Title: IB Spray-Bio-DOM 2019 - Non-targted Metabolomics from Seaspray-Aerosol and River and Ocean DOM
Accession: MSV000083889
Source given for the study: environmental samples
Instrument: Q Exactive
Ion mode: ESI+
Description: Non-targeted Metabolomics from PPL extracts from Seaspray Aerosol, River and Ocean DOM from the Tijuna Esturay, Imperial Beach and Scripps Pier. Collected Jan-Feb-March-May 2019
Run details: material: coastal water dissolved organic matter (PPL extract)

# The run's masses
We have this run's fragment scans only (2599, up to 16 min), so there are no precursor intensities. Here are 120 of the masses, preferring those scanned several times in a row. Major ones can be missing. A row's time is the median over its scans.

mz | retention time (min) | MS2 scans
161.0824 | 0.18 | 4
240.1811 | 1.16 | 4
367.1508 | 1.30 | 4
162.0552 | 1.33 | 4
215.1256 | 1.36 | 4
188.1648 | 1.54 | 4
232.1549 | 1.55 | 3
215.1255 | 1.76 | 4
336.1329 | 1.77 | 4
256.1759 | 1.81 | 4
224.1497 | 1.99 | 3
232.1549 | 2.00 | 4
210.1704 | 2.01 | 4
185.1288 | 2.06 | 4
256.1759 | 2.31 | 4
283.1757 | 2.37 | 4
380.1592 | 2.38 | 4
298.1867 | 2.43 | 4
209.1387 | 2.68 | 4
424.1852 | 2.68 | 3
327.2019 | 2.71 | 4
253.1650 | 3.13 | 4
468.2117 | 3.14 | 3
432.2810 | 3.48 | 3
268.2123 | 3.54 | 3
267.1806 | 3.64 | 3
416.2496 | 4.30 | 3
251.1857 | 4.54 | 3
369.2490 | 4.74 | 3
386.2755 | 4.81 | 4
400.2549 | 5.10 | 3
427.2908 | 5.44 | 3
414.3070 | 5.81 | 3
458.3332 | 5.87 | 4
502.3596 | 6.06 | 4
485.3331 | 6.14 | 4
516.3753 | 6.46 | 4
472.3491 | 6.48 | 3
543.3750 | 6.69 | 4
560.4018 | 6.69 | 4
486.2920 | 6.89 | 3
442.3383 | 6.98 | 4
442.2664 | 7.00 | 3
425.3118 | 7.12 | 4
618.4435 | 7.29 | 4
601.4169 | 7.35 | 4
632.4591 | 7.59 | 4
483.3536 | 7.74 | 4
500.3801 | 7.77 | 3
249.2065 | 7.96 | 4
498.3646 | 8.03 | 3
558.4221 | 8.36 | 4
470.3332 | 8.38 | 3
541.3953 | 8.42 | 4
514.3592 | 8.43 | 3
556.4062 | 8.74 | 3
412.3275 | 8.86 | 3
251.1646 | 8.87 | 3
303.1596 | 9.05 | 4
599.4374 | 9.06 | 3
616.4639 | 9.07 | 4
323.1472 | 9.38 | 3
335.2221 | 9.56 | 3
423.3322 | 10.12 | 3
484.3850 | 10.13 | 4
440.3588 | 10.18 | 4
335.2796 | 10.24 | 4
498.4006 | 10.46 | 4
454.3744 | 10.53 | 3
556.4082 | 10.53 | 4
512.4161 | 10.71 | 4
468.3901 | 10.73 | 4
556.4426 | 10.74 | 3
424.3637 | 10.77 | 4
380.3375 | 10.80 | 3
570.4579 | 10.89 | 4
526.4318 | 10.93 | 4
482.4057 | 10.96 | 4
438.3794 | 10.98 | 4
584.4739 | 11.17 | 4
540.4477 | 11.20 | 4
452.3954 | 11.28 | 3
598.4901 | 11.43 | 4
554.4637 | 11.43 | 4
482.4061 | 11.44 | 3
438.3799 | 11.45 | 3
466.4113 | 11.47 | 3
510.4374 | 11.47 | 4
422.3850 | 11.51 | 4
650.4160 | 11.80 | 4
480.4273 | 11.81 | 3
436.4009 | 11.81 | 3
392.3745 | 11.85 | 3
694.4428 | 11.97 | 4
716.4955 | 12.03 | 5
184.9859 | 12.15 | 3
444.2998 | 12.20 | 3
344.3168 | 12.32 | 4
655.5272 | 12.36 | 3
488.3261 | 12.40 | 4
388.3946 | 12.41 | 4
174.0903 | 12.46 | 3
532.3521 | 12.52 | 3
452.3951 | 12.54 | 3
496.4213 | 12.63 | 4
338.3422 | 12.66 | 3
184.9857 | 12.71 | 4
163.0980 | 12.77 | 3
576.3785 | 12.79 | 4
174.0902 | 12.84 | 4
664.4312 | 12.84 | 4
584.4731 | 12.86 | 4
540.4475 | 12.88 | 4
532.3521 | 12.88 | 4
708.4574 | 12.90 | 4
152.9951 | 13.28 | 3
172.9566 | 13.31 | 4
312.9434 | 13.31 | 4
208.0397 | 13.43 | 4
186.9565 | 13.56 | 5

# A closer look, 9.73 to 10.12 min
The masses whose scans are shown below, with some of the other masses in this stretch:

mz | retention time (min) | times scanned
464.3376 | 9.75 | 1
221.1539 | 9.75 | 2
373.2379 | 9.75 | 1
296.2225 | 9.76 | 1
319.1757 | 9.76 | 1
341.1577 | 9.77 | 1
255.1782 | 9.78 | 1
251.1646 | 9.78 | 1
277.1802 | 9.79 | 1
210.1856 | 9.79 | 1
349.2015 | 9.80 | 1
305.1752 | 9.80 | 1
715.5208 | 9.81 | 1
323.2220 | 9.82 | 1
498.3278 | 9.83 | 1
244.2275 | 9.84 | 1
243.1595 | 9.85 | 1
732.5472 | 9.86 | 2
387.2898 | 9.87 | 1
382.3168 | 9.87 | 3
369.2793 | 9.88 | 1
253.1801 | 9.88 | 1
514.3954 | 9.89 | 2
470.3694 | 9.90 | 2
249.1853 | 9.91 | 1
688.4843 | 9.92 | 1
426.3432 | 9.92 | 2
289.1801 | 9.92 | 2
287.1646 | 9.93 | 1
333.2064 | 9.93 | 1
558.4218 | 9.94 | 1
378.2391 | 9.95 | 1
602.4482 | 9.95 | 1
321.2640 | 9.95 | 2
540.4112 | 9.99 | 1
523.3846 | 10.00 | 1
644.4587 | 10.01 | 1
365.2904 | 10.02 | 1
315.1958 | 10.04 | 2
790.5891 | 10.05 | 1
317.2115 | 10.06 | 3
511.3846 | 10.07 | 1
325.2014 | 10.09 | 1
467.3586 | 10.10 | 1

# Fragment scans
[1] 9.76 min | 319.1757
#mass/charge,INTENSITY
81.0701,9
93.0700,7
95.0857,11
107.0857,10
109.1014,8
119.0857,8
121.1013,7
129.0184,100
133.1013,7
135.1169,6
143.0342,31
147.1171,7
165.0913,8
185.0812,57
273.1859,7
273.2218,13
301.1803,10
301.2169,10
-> C15H27O7+; most likely C15H26O7 as [M+H]+. No structure assigned. A better scan would help confirm this. Confidence 0.70.
Peak formulas, by exact mass: 81.0701 C6H9+ | 93.0700 C7H9+ | 95.0857 C7H11+ | 107.0857 C8H11+ | 109.1014 C8H13+ | 119.0857 C9H11+ | 121.1013 C9H13+ | 129.0184 C5H5O4+ | 135.1169 C10H15+ | 143.0342 C6H7O4+ | 147.1171 C11H15+ | 165.0913 C10H13O2+ | 185.0812 C9H13O4+

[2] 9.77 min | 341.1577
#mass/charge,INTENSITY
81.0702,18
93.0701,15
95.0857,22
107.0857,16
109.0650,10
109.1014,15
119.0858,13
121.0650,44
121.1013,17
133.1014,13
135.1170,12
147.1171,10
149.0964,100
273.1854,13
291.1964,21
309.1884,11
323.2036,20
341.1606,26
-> Comes out with scan 1, and the two masses fit one molecule, C15H26O7, as [M+H]+ there and [M+Na]+ here. The ion is then C15H26NaO7+.
Peak formulas, by exact mass: 81.0702 C6H9+ | 93.0701 C7H9+ | 95.0857 C7H11+ | 107.0857 C8H11+ | 109.0650 C7H9O+ | 109.1014 C8H13+ | 119.0858 C9H11+ | 121.0650 C8H9O+ | 121.1013 C9H13+ | 135.1170 C10H15+ | 147.1171 C11H15+ | 149.0964 C10H13O+ | 341.1606 C15H26NaO7+ precursor

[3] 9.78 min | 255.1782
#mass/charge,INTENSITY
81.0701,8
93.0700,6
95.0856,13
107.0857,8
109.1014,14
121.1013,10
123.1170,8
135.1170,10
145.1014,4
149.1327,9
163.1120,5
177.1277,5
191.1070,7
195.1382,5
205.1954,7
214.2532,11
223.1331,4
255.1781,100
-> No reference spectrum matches. No formula scored well. Fragments with one fitting formula: 149.1327 C11H17+, 135.1170 C10H15+, 123.1170 C9H15+, 121.1013 C9H13+, 109.1014 C8H13+, 107.0857 C8H11+, 95.0856 C7H11+, 93.0700 C7H9+, 81.0701 C6H9+.

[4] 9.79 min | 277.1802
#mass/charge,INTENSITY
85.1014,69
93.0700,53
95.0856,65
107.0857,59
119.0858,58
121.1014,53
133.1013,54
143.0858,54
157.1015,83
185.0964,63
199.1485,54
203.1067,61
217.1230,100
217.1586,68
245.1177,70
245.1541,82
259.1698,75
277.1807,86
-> Ion formula C17H25O3+; adduct and structure open. Confidence 1.00.
Peak formulas, by exact mass: 85.1014 C6H13+ | 93.0700 C7H9+ | 95.0856 C7H11+ | 107.0857 C8H11+ | 119.0858 C9H11+ | 121.1014 C9H13+ | 143.0858 C11H11+ | 157.1015 C12H13+ | 199.1485 C15H19+ loss of C2H6O3 | 203.1067 C13H15O2+ loss of C4H10O | 217.1230 C14H17O2+ loss of C3H8O | 217.1586 C15H21O+ loss of C2H4O2 | 245.1541 C16H21O2+ loss of CH4O | 259.1698 C17H23O2+ loss of H2O | 277.1807 C17H25O3+ precursor

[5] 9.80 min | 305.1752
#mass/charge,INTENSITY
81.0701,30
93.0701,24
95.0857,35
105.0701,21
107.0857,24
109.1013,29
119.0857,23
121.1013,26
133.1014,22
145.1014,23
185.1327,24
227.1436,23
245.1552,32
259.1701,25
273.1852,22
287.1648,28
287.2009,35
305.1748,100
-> Ion formula C18H25O4+; adduct and structure open. Confidence 1.00.
Peak formulas, by exact mass: 81.0701 C6H9+ | 93.0701 C7H9+ | 95.0857 C7H11+ | 105.0701 C8H9+ | 107.0857 C8H11+ | 109.1013 C8H13+ | 119.0857 C9H11+ | 121.1013 C9H13+ | 145.1014 C11H13+ | 185.1327 C14H17+ | 227.1436 C16H19O+ loss of C2H6O3 | 259.1701 C17H23O2+ loss of CH2O2 | 287.1648 C18H23O3+ loss of H2O | 305.1748 C18H25O4+ precursor

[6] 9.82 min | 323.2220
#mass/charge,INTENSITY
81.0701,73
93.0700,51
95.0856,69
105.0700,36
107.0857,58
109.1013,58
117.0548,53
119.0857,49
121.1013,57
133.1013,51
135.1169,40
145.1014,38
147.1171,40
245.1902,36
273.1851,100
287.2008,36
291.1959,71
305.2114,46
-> C19H31O4+; most likely C19H30O4 as [M+H]+. No structure assigned. Confidence 0.71.
Peak formulas, by exact mass: 81.0701 C6H9+ | 93.0700 C7H9+ | 95.0856 C7H11+ | 105.0700 C8H9+ | 107.0857 C8H11+ | 109.1013 C8H13+ | 117.0548 C5H9O3+ | 119.0857 C9H11+ | 121.1013 C9H13+ | 135.1169 C10H15+ | 145.1014 C11H13+ | 147.1171 C11H15+ | 245.1902 C17H25O+ loss of C2H6O3 | 273.1851 C18H25O2+ | 287.2008 C19H27O2+ loss of 2 H2O | 291.1959 C18H27O3+ loss of CH4O | 305.2114 C19H29O3+ loss of H2O

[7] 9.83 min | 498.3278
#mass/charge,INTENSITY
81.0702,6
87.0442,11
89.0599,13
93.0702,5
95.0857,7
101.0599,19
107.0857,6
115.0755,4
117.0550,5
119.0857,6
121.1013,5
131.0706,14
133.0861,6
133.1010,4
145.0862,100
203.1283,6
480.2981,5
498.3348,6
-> C23H48NO10+; most likely C23H44O10 as [M+NH4]+. No structure assigned. Confidence 0.81.
Peak formulas, by exact mass: 81.0702 C6H9+ | 87.0442 C4H7O2+ | 89.0599 C4H9O2+ | 93.0702 C7H9+ | 95.0857 C7H11+ | 101.0599 C5H9O2+ | 107.0857 C8H11+ | 115.0755 C6H11O2+ | 117.0550 C5H9O3+ | 119.0857 C9H11+ | 121.1013 C9H13+ | 131.0706 C6H11O3+ | 145.0862 C7H13O3+ | 203.1283 C10H19O4+

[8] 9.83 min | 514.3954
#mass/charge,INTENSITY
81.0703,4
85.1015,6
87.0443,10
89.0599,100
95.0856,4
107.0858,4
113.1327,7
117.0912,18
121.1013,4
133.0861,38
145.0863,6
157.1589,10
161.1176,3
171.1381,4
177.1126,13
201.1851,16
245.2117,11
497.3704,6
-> [M+NH4]+ of C25H52O9; best candidate, uncertain: CCCCCCCCCOCCOCCOCCOCCOCCOCCOCCOCCO. Confidence 0.58. Likely class: Organooxygen compounds. A better scan would help confirm this.
Peak formulas, by exact mass: 85.1015 C6H13+ | 87.0443 C4H7O2+ | 89.0599 C4H9O2+ | 113.1327 C8H17+ | 117.0912 C6H13O2+ | 121.1013 C9H13+ | 145.0863 C7H13O3+ | 157.1589 C10H21O+ | 177.1126 C8H17O4+ | 201.1851 C12H25O2+ | 245.2117 C14H29O3+ | 497.3704 C25H53O9+ loss of NH3
Structure candidates for C25H52O9 [M+NH4]+, most likely first: CCCCCCCCCOCCOCCOCCOCCOCCOCCOCCOCCO: 58% | something else: 42%

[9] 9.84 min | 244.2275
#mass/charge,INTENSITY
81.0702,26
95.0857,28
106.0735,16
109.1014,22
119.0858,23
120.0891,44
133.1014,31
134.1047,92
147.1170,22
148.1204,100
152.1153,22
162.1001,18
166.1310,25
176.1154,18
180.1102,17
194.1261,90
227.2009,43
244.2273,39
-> Ion formula C14H30NO2+; adduct and structure open. Much of the strong signal is not assigned to this ion.

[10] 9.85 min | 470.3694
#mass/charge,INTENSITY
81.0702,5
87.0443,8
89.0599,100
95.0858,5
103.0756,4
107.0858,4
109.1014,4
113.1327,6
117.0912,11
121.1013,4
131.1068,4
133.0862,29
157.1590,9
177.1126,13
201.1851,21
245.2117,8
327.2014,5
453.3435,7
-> [M+NH4]+ of C23H48O8; a weak lead is CCCCCCCCCOCCOCCOCCOCCOCCOCCOCCO or something close to it. Confidence 0.51. Likely class: Organooxygen compounds.
Peak formulas, by exact mass: 81.0702 C6H9+ | 87.0443 C4H7O2+ | 89.0599 C4H9O2+ | 95.0858 C7H11+ | 103.0756 C5H11O2+ | 107.0858 C8H11+ | 109.1014 C8H13+ | 113.1327 C8H17+ | 117.0912 C6H13O2+ | 121.1013 C9H13+ | 157.1590 C10H21O+ | 177.1126 C8H17O4+ | 201.1851 C12H25O2+ | 245.2117 C14H29O3+ | 327.2014 C14H31O8+ | 453.3435 C23H49O8+ loss of NH3
Structure candidates for C23H48O8 [M+NH4]+, most likely first: CCCCCCCCCOCCOCCOCCOCCOCCOCCOCCO: 27% | something else: 73%

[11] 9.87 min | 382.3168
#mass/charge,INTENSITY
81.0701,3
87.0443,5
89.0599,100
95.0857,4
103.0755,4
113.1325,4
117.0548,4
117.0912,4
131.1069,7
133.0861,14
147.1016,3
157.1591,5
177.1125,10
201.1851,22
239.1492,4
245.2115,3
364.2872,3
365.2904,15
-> C19H44NO6+; most likely C19H40O6 as [M+NH4]+. No structure assigned. Confidence 0.94.
Peak formulas, by exact mass: 87.0443 C4H7O2+ | 89.0599 C4H9O2+ | 113.1325 C8H17+ | 131.1069 C7H15O2+ | 157.1591 C10H21O+ | 177.1125 C8H17O4+ | 201.1851 C12H25O2+ | 239.1492 C10H23O6+ | 365.2904 C19H41O6+ loss of NH3
Structure candidates for C19H40O6 [M+NH4]+, most likely first: CCCCCCCCOCCOCCOCCOCCOCCOC: 10% | 3,6,9,12,15-Pentaoxatetracosan-1-ol, CCCCCCCCCOCCOCCOCCOCCOCCO: 3% | something else: 87%

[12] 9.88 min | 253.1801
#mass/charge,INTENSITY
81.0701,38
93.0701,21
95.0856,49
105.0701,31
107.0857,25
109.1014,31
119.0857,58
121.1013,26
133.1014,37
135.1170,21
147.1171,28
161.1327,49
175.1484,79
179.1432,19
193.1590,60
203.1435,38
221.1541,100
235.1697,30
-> Ion formula C15H25O3+; adduct and structure open. Confidence 1.00.
Peak formulas, by exact mass: 81.0701 C6H9+ | 93.0701 C7H9+ | 95.0856 C7H11+ | 105.0701 C8H9+ | 107.0857 C8H11+ | 109.1014 C8H13+ | 119.0857 C9H11+ | 121.1013 C9H13+ | 135.1170 C10H15+ | 147.1171 C11H15+ | 161.1327 C12H17+ loss of C3H8O3 | 175.1484 C13H19+ loss of C2H6O3 | 179.1432 C12H19O+ loss of C3H6O2 | 193.1590 C13H21O+ loss of C2H4O2 | 203.1435 C14H19O+ | 221.1541 C14H21O2+ loss of CH4O | 235.1697 C15H23O2+ loss of H2O

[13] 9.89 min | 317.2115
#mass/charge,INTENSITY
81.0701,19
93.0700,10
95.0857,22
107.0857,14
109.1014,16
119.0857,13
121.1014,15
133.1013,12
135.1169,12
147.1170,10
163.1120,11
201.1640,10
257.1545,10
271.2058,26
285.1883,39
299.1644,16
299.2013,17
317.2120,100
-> Ion formula C20H29O3+; adduct and structure open. Confidence 1.00.
Peak formulas, by exact mass: 81.0701 C6H9+ | 93.0700 C7H9+ | 95.0857 C7H11+ | 107.0857 C8H11+ | 109.1014 C8H13+ | 119.0857 C9H11+ | 121.1014 C9H13+ | 135.1169 C10H15+ | 147.1170 C11H15+ | 163.1120 C11H15O+ | 201.1640 C15H21+ | 257.1545 C17H21O2+ loss of C3H8O | 271.2058 C19H27O+ loss of CH2O2 | 299.2013 C20H27O2+ loss of H2O | 317.2120 C20H29O3+ precursor
Structure candidates for C20H28O3 [M+H]+, most likely first: 12-hydroxy-kaura-9(11),16-dien-18-oic acid, C=C1CC23CCC4C(C)(C(=O)O)CCCC4(C)C2=CC(O)C1C3: 4% | C=CC1(C)CC2CCC3C(C)(C(=O)O)CCCC3(C)C2=CC1=O: 4% | C=C1C(=O)C23CCC4C(C)(C(=O)O)CCCC4(C)C2CCC1C3: 4% | something else: 88%

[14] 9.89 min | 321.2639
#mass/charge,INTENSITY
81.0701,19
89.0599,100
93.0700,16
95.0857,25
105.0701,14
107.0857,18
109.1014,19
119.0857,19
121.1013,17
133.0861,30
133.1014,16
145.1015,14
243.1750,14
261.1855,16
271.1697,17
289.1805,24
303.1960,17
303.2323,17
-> C17H37O5+; most likely C17H36O5 as [M+H]+. No structure assigned. A better scan would help confirm this. Confidence 0.91.
Peak formulas, by exact mass: 81.0701 C6H9+ | 93.0700 C7H9+ | 95.0857 C7H11+ | 105.0701 C8H9+ | 107.0857 C8H11+ | 109.1014 C8H13+ | 119.0857 C9H11+ | 121.1013 C9H13+ | 145.1015 C11H13+
Structure candidates for C17H36O5 [M+H]+, most likely first: 2-[2-[2-(2-nonoxyethoxy)ethoxy]ethoxy]ethanol, CCCCCCCCCOCCOCCOCCOCCO: 18% | something else: 82%

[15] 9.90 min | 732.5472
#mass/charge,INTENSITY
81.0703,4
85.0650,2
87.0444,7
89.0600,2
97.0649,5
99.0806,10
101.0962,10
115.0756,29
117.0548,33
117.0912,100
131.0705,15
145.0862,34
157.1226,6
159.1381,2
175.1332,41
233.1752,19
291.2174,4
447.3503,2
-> [M+NH4]+ of C36H74O13; best candidate, uncertain: PPG (12), CC(O)COC(C)COC(C)COC(C)COC(C)COC(C)COC(C)COC(C)COC(C)COC(C)COC(C)COC(C)CO. Confidence 0.69.
Peak formulas, by exact mass: 87.0444 C4H7O2+ | 97.0649 C6H9O+ | 99.0806 C6H11O+ | 101.0962 C6H13O+ | 115.0756 C6H11O2+ | 117.0548 C5H9O3+ | 117.0912 C6H13O2+ | 131.0705 C6H11O3+ | 145.0862 C7H13O3+ | 157.1226 C9H17O2+ | 175.1332 C9H19O3+ | 233.1752 C12H25O4+ | 291.2174 C15H31O5+
Structure candidates for C36H74O13 [M+NH4]+, most likely first: PPG (12), CC(O)COC(C)COC(C)COC(C)COC(C)COC(C)COC(C)COC(C)COC(C)COC(C)COC(C)COC(C)CO: 69% | something else: 31%

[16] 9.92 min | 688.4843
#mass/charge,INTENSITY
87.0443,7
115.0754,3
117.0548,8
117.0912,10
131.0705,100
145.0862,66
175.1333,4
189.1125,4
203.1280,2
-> C33H70NO13+; most likely C33H66O13 as [M+NH4]+. No structure assigned. Confidence 0.95.
Peak formulas, by exact mass: 87.0443 C4H7O2+ | 117.0548 C5H9O3+ | 117.0912 C6H13O2+ | 131.0705 C6H11O3+ | 145.0862 C7H13O3+ | 189.1125 C9H17O4+

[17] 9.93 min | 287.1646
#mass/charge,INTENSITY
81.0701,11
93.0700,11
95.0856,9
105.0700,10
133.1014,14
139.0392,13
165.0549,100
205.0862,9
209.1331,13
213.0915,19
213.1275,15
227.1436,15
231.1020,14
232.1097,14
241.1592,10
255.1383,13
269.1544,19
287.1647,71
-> Ion formula C18H23O3+; adduct and structure open. Confidence 1.00.
Peak formulas, by exact mass: 81.0701 C6H9+ | 93.0700 C7H9+ | 95.0856 C7H11+ | 105.0700 C8H9+ | 139.0392 C7H7O3+ | 165.0549 C9H9O3+ | 205.0862 C12H13O3+ loss of C6H10 | 209.1331 C16H17+ loss of C2H6O3 | 213.0915 C14H13O2+ loss of C4H10O | 213.1275 C15H17O+ loss of C3H6O2 | 227.1436 C16H19O+ loss of C2H4O2 | 231.1020 C14H15O3+ loss of C4H8 | 232.1097 C14H16O3+• | 241.1592 C17H21O+ loss of CH2O2 | 255.1383 C17H19O2+ loss of CH4O | 269.1544 C18H21O2+ loss of H2O | 287.1647 C18H23O3+ precursor

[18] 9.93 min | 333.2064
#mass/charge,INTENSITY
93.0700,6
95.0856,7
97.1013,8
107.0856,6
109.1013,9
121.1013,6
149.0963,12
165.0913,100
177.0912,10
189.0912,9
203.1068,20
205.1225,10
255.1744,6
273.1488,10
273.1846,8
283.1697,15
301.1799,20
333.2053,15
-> C20H29O4+; most likely C20H28O4 as [M+H]+. No structure assigned. Confidence 0.87.
Peak formulas, by exact mass: 93.0700 C7H9+ | 95.0856 C7H11+ | 97.1013 C7H13+ | 107.0856 C8H11+ | 109.1013 C8H13+ | 121.1013 C9H13+ | 149.0963 C10H13O+ | 165.0913 C10H13O2+ | 177.0912 C11H13O2+ | 189.0912 C12H13O2+ | 203.1068 C13H15O2+ | 205.1225 C13H17O2+ | 255.1744 C18H23O+ loss of C2H6O3 | 273.1488 C17H21O3+ loss of C3H8O | 273.1846 C18H25O2+ loss of C2H4O2 | 283.1697 C19H23O2+ | 301.1799 C19H25O3+ loss of CH4O | 333.2053 C20H29O4+ precursor

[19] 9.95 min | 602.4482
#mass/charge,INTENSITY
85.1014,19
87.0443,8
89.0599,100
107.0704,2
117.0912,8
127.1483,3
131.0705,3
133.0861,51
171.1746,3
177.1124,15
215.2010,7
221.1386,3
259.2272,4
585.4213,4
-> Level 3: related to the [M+NH4]+ ion of Polidocanol, CCCCCCCCCCCCOCCOCCOCCOCCOCCOCCOCCOCCOCCO, with +O -CH2 (+1.9793 Da). 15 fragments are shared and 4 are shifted. That gives C29H60O11 ([M+NH4]+). The formula is firmer than the structure.
Peak formulas, by exact mass: 85.1014 C6H13+ | 87.0443 C4H7O2+ | 89.0599 C4H9O2+ | 107.0704 C4H11O3+ | 117.0912 C6H13O2+ | 127.1483 C9H19+ | 131.0705 C6H11O3+ | 171.1746 C11H23O+ | 177.1124 C8H17O4+ | 215.2010 C13H27O2+ | 221.1386 C10H21O5+ | 259.2272 C15H31O3+ | 585.4213 C29H61O11+ loss of NH3

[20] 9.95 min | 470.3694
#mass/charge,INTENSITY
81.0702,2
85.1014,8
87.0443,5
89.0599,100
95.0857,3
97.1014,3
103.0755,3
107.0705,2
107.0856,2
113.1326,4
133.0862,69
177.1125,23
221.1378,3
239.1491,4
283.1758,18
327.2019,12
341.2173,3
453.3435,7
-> [M+NH4]+ of C23H48O8; best candidate, uncertain: CCCCCCCCCOCCOCCOCCOCCOCCOCCOCCO. Confidence 0.61.
Peak formulas, by exact mass: 85.1014 C6H13+ | 87.0443 C4H7O2+ | 89.0599 C4H9O2+ | 177.1125 C8H17O4+ | 283.1758 C12H27O7+ | 327.2019 C14H31O8+ | 453.3435 C23H49O8+ loss of NH3
Structure candidates for C23H48O8 [M+NH4]+, most likely first: CCCCCCCCCOCCOCCOCCOCCOCCOCCOCCO: 61% | something else: 39%

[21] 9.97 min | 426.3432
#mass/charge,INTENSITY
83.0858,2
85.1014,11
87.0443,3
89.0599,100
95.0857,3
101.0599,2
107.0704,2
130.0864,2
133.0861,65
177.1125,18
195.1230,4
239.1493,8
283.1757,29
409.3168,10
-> [M+NH4]+ of C21H44O7; best candidate, uncertain: CCCCCCCCCOCCOCCOCCOCCOCCOCCO. Confidence 0.64.
Peak formulas, by exact mass: 85.1014 C6H13+ | 89.0599 C4H9O2+ | 177.1125 C8H17O4+ | 195.1230 C8H19O5+ | 239.1493 C10H23O6+ | 283.1757 C12H27O7+ | 409.3168 C21H45O7+ loss of NH3
Structure candidates for C21H44O7 [M+NH4]+, most likely first: CCCCCCCCCOCCOCCOCCOCCOCCOCCO: 64% | something else: 36%

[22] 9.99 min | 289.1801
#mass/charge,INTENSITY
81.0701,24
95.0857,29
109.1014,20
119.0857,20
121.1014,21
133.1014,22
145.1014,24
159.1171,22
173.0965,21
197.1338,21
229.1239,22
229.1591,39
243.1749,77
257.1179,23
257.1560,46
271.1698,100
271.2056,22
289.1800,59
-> Ion formula C18H25O3+; adduct and structure open. Confidence 0.99.
Peak formulas, by exact mass: 81.0701 C6H9+ | 95.0857 C7H11+ | 109.1014 C8H13+ | 119.0857 C9H11+ | 121.1014 C9H13+ | 145.1014 C11H13+ | 159.1171 C12H15+ | 173.0965 C12H13O+ | 197.1338 C15H17+ loss of C3H8O3 | 229.1591 C16H21O+ loss of C2H4O2 | 243.1749 C17H23O+ loss of CH2O2 | 271.1698 C18H23O2+ loss of H2O | 289.1800 C18H25O3+ precursor

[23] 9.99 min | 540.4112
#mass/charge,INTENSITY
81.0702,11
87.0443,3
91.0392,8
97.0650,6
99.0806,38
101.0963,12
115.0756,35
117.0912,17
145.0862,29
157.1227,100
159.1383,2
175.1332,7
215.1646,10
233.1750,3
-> C27H58NO9+; most likely C27H54O9 as [M+NH4]+. No structure assigned. Confidence 0.95.
Peak formulas, by exact mass: 81.0702 C6H9+ | 91.0392 C3H7O3+ | 97.0650 C6H9O+ | 99.0806 C6H11O+ | 101.0963 C6H13O+ | 115.0756 C6H11O2+ | 117.0912 C6H13O2+ | 145.0862 C7H13O3+ | 157.1227 C9H17O2+ | 175.1332 C9H19O3+ | 215.1646 C12H23O3+
Structure candidates for C27H54O9 [M+NH4]+, most likely first: C=CCOCC(C)OCC(C)OCC(C)OCC(C)OCC(C)OCC(C)OCC(C)OCC(C)O (in silico): 10% | CCC(C)(C)C(=O)OCCCOCCCOCCCOCCCOCCCOCCCOCCCO: 8% | something else: 82%

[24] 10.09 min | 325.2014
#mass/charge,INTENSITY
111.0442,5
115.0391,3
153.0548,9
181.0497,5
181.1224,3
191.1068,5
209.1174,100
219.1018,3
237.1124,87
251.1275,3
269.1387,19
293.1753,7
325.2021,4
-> Best ion formula, uncertain: C18H29O5+. Confidence 0.84.
Peak formulas, by exact mass: 111.0442 C6H7O2+ | 153.0548 C8H9O3+ | 181.0497 C9H9O4+ | 191.1068 C12H15O2+ | 209.1174 C12H17O3+ | 237.1124 C13H17O4+ loss of C5H12O | 269.1387 C14H21O5+ loss of C4H8 | 293.1753 C17H25O4+ loss of CH4O | 325.2021 C18H29O5+ precursor

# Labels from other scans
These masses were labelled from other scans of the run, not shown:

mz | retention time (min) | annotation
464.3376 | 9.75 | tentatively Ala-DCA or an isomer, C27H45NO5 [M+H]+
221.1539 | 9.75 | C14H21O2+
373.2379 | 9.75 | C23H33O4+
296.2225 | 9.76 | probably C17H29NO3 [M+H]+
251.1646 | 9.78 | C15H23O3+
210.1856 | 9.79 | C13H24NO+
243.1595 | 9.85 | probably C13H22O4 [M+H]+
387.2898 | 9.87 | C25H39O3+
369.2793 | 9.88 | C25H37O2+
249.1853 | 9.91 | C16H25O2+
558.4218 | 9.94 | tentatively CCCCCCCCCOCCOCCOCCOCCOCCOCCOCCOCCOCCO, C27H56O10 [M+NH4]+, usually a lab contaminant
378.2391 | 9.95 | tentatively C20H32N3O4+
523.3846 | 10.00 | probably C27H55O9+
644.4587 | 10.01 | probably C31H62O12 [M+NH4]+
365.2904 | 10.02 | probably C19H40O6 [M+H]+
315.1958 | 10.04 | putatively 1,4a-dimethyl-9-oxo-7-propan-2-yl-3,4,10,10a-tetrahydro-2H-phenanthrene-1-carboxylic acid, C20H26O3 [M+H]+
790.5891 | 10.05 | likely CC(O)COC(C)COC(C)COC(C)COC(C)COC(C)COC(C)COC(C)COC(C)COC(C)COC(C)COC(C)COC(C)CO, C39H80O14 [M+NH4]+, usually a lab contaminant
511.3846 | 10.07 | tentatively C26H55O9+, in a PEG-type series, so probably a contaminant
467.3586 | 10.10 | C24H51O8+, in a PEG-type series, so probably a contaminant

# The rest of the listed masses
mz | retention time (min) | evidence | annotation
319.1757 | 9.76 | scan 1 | probably C15H26O7 [M+H]+
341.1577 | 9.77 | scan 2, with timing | probably [M+Na]+ of the molecule that gives 319.1757 (C15H26O7)
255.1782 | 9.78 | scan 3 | unlabelled
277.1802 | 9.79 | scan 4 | C17H25O3+
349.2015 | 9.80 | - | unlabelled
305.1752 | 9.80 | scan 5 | C18H25O4+
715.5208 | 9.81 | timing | probably [M+H]+ of the molecule that gives 732.5472 (tentatively PPG (12)), usually a lab contaminant
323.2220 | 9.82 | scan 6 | probably C19H30O4 [M+H]+
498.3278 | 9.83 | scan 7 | probably C23H44O10 [M+NH4]+
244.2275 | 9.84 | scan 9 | probably C14H30NO2+ (the spectrum may be mixed)
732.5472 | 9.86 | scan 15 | tentatively PPG (12), C36H74O13 [M+NH4]+, usually a lab contaminant
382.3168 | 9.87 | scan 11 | probably C19H40O6 [M+NH4]+, in a PEG-type series, so probably a contaminant
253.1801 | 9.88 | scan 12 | C15H25O3+
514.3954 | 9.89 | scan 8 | tentatively CCCCCCCCCOCCOCCOCCOCCOCCOCCOCCOCCO, C25H52O9 [M+NH4]+, usually a lab contaminant
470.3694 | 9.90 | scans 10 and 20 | tentatively CCCCCCCCCOCCOCCOCCOCCOCCOCCOCCO or an isomer, C23H48O8 [M+NH4]+, usually a lab contaminant
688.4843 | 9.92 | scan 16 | probably C33H66O13 [M+NH4]+
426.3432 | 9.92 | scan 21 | tentatively CCCCCCCCCOCCOCCOCCOCCOCCOCCO, C21H44O7 [M+NH4]+, usually a lab contaminant
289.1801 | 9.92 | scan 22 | C18H25O3+
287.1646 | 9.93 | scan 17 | C18H23O3+
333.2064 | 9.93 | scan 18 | probably C20H28O4 [M+H]+
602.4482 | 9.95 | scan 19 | probably C29H60O11 [M+NH4]+, in a PEG-type series, so probably a contaminant
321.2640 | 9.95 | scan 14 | probably C17H36O5 [M+H]+
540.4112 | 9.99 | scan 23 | probably C27H54O9 [M+NH4]+
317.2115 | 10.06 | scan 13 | C20H29O3+
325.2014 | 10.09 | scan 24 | tentatively C18H29O5+

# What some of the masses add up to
- At 9.76 min, 2 masses probably come from one molecule, C15H26O7: 319.1757 [M+H]+ and 341.1577 [M+Na]+.
- At 9.86 min, 2 masses probably come from one molecule, tentatively PPG (12) (C36H74O13), usually a lab contaminant: 732.5472 [M+NH4]+ and 715.5208 [M+H]+.